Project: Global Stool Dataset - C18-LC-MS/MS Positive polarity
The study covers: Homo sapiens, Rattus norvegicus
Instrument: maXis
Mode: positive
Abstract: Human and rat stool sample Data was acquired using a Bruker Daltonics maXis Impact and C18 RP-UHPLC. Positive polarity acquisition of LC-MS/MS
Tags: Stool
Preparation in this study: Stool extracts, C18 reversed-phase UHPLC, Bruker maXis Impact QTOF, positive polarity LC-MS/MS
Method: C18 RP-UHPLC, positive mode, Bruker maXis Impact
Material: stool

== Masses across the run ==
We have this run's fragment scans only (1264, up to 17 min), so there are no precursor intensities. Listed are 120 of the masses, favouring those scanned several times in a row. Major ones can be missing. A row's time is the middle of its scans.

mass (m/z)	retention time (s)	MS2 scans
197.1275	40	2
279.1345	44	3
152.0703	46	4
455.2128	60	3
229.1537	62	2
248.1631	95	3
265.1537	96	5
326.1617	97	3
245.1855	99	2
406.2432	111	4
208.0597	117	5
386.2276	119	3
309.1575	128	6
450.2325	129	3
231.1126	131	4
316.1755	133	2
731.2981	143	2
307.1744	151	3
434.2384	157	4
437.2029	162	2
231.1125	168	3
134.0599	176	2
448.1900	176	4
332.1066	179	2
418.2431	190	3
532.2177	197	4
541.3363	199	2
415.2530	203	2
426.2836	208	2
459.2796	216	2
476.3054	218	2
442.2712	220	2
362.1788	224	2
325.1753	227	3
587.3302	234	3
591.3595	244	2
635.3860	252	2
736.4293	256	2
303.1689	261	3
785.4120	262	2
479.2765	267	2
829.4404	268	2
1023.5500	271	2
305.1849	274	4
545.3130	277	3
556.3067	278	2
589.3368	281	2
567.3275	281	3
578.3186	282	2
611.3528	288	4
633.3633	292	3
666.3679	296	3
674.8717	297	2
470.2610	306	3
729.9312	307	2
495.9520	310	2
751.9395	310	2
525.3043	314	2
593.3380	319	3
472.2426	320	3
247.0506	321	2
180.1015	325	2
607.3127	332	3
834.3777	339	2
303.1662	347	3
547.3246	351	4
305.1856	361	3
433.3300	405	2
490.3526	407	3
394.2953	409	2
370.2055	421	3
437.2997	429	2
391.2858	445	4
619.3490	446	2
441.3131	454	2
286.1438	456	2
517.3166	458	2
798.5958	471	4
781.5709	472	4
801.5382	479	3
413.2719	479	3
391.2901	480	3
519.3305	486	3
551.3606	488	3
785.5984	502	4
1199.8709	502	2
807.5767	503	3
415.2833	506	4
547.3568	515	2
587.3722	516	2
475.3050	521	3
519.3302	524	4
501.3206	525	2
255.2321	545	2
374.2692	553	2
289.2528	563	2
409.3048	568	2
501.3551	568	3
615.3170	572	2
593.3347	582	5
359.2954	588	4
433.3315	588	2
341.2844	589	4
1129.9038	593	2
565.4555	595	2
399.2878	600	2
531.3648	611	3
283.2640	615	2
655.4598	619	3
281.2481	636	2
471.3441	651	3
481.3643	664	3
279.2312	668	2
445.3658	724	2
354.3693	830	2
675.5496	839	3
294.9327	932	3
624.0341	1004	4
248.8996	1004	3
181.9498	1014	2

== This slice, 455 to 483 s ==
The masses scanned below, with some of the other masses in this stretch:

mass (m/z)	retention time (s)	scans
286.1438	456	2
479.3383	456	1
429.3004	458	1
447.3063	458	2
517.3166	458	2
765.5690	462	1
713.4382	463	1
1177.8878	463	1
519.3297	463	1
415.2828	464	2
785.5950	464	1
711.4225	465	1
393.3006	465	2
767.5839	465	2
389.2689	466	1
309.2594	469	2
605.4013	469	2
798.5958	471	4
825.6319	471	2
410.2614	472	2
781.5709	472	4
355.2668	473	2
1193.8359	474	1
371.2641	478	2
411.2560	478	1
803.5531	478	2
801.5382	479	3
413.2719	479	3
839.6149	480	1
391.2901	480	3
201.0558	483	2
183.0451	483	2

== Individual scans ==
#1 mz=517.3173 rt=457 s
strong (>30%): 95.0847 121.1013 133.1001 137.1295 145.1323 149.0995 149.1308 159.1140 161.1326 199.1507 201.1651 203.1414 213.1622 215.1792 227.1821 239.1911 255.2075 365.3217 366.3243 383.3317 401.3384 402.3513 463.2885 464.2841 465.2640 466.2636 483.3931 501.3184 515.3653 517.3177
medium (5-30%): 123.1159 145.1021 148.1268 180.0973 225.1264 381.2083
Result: By mass alone: 161.1326 C12H17+, 145.1021 C11H13+, 121.1013 C9H13+.

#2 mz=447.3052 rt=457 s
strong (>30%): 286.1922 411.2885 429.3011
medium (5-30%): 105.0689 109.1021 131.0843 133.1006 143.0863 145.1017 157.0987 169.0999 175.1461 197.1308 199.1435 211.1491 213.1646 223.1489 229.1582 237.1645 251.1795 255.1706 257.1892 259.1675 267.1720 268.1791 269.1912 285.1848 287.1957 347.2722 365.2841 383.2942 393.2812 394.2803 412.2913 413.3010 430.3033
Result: By mass alone: 145.1017 C11H13+, 143.0863 C11H11+, 133.1006 C10H13+, 109.1021 C8H13+.

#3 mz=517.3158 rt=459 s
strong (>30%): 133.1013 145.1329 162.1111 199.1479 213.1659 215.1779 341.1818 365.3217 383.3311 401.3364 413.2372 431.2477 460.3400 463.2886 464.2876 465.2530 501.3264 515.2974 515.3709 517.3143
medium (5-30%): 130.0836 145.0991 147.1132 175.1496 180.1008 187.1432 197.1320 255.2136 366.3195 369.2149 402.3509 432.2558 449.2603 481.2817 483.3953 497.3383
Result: By mass alone: 133.1013 C10H13+.

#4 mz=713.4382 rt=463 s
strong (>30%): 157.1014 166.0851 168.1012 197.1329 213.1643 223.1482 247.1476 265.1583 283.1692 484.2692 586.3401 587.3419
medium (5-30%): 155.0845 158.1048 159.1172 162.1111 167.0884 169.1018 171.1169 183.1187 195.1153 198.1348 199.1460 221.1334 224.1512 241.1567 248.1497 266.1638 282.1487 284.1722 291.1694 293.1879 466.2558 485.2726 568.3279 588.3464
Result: By mass alone: 171.1169 C13H15+, 169.1018 C13H13+, 159.1172 C12H15+, 157.1014 C12H13+.

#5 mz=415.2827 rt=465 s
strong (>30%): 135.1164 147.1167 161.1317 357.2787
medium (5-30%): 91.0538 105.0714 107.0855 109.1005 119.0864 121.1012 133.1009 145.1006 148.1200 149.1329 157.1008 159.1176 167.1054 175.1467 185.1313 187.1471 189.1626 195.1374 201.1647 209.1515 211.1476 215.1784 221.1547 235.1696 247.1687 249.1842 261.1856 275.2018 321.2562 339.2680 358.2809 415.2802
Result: Fragments: 161.1317 C12H17+, 149.1329 C11H17+, 147.1167 C11H15+, 135.1164 C10H15+. [M+Na]+ of C24H40O4: ChenoDeoxyCholic acid, CC(CCC(=O)O)C1CCC2C3C(O)CC4CC(O)CCC4(C)C3CCC12C, or an isomer much like it. Estimated probability 0.92.

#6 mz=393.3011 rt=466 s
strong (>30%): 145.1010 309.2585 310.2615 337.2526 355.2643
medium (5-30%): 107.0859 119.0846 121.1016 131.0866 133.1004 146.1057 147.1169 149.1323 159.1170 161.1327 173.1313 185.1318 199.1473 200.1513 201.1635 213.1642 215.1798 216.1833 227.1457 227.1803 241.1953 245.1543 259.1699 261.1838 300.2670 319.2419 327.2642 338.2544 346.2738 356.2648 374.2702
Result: Appears at about the same time as scan 5, and together they fit one molecule, C24H40O4, as [M+Na]+ there and [M+H]+ here. Going by this scan only: Assigned product ions: 309.2585 C23H33+, 149.1323 C11H17+, 145.1010 C11H13+. Tentatively Deoxycholic acid, CC(CCC(=O)O)C1CCC2C3CCC4CC(O)CCC4(C)C3CC(O)C12C or a related isomer (C24H40O4, [M+H]+). Estimated probability 0.57.
Chance of each structure for C24H40O4 [M+H]+:
Deoxycholic acid, CC(CCC(=O)O)C1CCC2C3CCC4CC(O)CCC4(C)C3CC(O)C12C 16%
Isodeoxycholic acid, CC(CCC(=O)O)C1CCC2C3C(O)CC4CCCCC4(C)C3CC(O)C12C 4%
none of these 80%

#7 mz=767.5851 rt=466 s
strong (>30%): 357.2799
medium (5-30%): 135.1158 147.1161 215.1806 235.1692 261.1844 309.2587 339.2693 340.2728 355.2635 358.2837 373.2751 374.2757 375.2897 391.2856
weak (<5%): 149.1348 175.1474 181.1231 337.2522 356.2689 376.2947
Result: Peaks explained: 373.2751 C24H37O3+, 357.2799 C24H37O2+, 355.2635 C24H35O2+, 339.2693 C24H35O+. Likely formula C48H78O7 ([M+H]+, ion C48H79O7+). Estimated probability 0.88.
Chance of each structure for C48H78O7 [M+H]+:
CC(CCC(=O)OC1CCC2(C)C(C1)CC(O)C1C2CCC2(C)C(C(C)CCC(=O)O)CCC12)C1CCC2C3C(O)CC4CC(O)CCC4(C)C3CCC12C 12%
CC(CCC(=O)OC1CCC2(C)C(CCC3C2CC(O)C2(C)C(C(C)CCC(=O)O)CCC32)C1)C1CCC2C3CCC4CC(O)CCC4(C)C3CC(O)C12C 8%
CC(CCC(=O)O)C1CCC2C3C(O)CC4CC(OC(=O)CCC(C)C5CCC6C7CCC8CC(O)CCC8(C)C7CC(O)C56C)CCC4(C)C3CCC12C 3%
CC(CCC(=O)OC1CCC2(C)C(C1)CC(O)C1C2CCC2(C)C(C(C)CCC(=O)O)CCC12)C1CCC2C3CC(O)C4CC(O)CCC4(C)C3CCC12C 3%
CC(CCC(=O)OC1CC2CC(O)CCC2(C)C2CCC3(C)C(C(C)CCC(=O)O)CCC3C12)C1CCC2C3C(O)CC4CC(O)CCC4(C)C3CCC12C 3%
none of these 71%

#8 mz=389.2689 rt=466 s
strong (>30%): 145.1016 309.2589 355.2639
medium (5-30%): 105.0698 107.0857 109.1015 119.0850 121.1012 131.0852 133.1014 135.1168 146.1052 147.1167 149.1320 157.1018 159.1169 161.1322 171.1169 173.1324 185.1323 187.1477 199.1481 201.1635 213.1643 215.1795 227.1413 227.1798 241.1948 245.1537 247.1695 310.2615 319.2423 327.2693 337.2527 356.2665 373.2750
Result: Assigned ions: 309.2589 C23H33+, 199.1481 C15H19+, 149.1320 C11H17+, 145.1016 C11H13+. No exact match. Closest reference: 12-Ketolithocholic acid, CC(CCC(=O)O)C1CCC2C3CCC4CC(O)CCC4(C)C3CC(=O)C12C ([M+H]+ 391.2843), shifted by -2.0157 (-H2). Ion C24H37O4+, neutral C24H36O4. Most simply two fewer hydrogens (one more ring or double bond), position undetermined.

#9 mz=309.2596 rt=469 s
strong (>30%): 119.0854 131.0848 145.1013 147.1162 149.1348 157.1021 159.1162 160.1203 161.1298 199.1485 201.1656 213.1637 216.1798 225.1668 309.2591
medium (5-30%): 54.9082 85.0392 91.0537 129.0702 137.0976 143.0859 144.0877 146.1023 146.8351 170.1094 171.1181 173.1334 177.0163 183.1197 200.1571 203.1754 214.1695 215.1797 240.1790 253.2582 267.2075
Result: Ion formula probably C23H33+. Possibly formed in the source.

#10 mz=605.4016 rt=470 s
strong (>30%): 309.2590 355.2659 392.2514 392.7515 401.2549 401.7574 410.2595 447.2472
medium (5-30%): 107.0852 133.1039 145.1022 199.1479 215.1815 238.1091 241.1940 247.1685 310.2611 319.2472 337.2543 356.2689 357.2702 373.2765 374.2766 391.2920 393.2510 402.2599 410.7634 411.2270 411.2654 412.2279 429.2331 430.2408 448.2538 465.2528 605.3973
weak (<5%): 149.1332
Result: By mass alone: 145.1022 C11H13+, 107.0852 C8H11+.

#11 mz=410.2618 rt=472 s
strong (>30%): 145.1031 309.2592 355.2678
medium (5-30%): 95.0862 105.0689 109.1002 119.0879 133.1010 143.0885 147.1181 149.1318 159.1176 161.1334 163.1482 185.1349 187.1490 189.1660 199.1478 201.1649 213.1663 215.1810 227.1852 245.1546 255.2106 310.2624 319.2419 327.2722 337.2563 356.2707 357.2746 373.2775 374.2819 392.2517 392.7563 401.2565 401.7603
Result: Losses from the precursor: H2O to 392.2517. By mass alone: 163.1482 C12H19+, 161.1334 C12H17+, 159.1176 C12H15+, 133.1010 C10H13+, 95.0862 C7H11+.

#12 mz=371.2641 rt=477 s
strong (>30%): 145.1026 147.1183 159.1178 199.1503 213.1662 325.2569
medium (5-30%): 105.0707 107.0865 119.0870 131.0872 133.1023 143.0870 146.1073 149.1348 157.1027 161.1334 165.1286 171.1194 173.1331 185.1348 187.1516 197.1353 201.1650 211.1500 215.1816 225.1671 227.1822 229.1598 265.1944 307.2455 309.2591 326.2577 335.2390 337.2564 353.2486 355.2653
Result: Losses from the precursor: CH2O2 to 325.2569. By mass alone: 161.1334 C12H17+, 159.1178 C12H15+, 133.1023 C10H13+, 107.0865 C8H11+, 105.0707 C8H9+.

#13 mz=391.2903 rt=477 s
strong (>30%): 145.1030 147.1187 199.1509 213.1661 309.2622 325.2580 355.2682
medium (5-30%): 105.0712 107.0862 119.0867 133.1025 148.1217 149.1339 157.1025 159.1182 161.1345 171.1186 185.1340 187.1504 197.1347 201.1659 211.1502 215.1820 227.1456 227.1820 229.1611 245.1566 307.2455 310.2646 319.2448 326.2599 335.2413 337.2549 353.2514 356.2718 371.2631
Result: Losses from the precursor: 2 H2O to 355.2682. By mass alone: 107.0862 C8H11+.

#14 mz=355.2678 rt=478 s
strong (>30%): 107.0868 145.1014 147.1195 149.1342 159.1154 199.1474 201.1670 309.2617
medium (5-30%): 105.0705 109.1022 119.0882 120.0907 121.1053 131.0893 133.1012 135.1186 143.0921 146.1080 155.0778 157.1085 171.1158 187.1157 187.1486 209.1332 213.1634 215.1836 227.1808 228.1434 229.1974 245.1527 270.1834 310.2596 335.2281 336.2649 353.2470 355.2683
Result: Formula candidates: C21H39O2S+, score 0.57. Assuming C21H39O2S+: assigned ions: 309.2617 C20H37S+, 159.1154 C12H15+, 147.1195 C8H19S+, 145.1014 C11H13+. Losses from the precursor: CH2O2 to 309.2617.

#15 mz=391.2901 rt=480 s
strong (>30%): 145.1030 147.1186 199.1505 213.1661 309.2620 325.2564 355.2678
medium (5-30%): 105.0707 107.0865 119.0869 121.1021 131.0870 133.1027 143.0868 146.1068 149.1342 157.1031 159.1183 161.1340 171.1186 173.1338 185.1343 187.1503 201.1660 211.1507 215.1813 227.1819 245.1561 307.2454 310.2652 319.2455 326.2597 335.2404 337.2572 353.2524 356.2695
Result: Losses from the precursor: 2 H2O to 355.2678, 3 H2O to 337.2572. By mass alone: 121.1021 C9H13+, 107.0865 C8H11+, 105.0707 C8H9+.

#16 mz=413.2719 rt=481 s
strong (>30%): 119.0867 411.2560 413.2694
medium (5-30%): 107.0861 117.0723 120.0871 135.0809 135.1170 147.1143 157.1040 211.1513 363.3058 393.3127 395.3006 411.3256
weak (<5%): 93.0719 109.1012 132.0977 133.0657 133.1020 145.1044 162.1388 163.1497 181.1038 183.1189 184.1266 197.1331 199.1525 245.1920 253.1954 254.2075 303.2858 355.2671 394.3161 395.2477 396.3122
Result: By mass alone: 135.1170 C10H15+, 135.0809 C9H11O+, 133.1020 C10H13+, 109.1012 C8H13+, 107.0861 C8H11+.

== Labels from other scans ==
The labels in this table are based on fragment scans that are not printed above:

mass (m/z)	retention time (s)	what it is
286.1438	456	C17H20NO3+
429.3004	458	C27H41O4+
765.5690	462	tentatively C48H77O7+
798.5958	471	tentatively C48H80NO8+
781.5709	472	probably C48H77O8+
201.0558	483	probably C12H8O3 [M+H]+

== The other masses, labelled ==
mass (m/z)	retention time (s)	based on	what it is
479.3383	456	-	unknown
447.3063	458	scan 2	unknown
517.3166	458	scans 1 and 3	unknown
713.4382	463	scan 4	unknown
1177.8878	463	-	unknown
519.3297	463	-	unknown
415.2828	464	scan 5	ChenoDeoxyCholic acid or an isomer, C24H40O4 [M+Na]+
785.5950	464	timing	probably [2M+H]+ of the molecule that gives 415.2828 (ChenoDeoxyCholic acid or an isomer)
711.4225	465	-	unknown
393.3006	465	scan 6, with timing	tentatively Deoxycholic acid or an isomer, C24H40O4 [M+H]+, though it may just be [M+H]+ of the molecule that gives 415.2828 (ChenoDeoxyCholic acid or an isomer)
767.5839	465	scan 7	probably C48H78O7 [M+H]+
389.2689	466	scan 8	probably C24H36O4 [M+H]+
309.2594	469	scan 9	tentatively C23H33+
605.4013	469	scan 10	unknown
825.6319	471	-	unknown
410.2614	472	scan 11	unknown
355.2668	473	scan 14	unknown
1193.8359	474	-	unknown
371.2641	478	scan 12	unknown
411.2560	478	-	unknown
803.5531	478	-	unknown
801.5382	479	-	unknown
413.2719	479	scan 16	unknown
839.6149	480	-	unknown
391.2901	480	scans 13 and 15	unknown
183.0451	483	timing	probably [M+H-H2O]+ of the molecule that gives 201.0558 (C12H8O3)

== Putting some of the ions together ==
- At 464 s, 2 masses probably come from one molecule, ChenoDeoxyCholic acid or an isomer (C24H40O4): 415.2828 [M+Na]+ and 785.5950 [2M+H]+.
- At 483 s, 2 masses probably come from one molecule, C12H8O3: 201.0558 [M+H]+ and 183.0451 [M+H-H2O]+.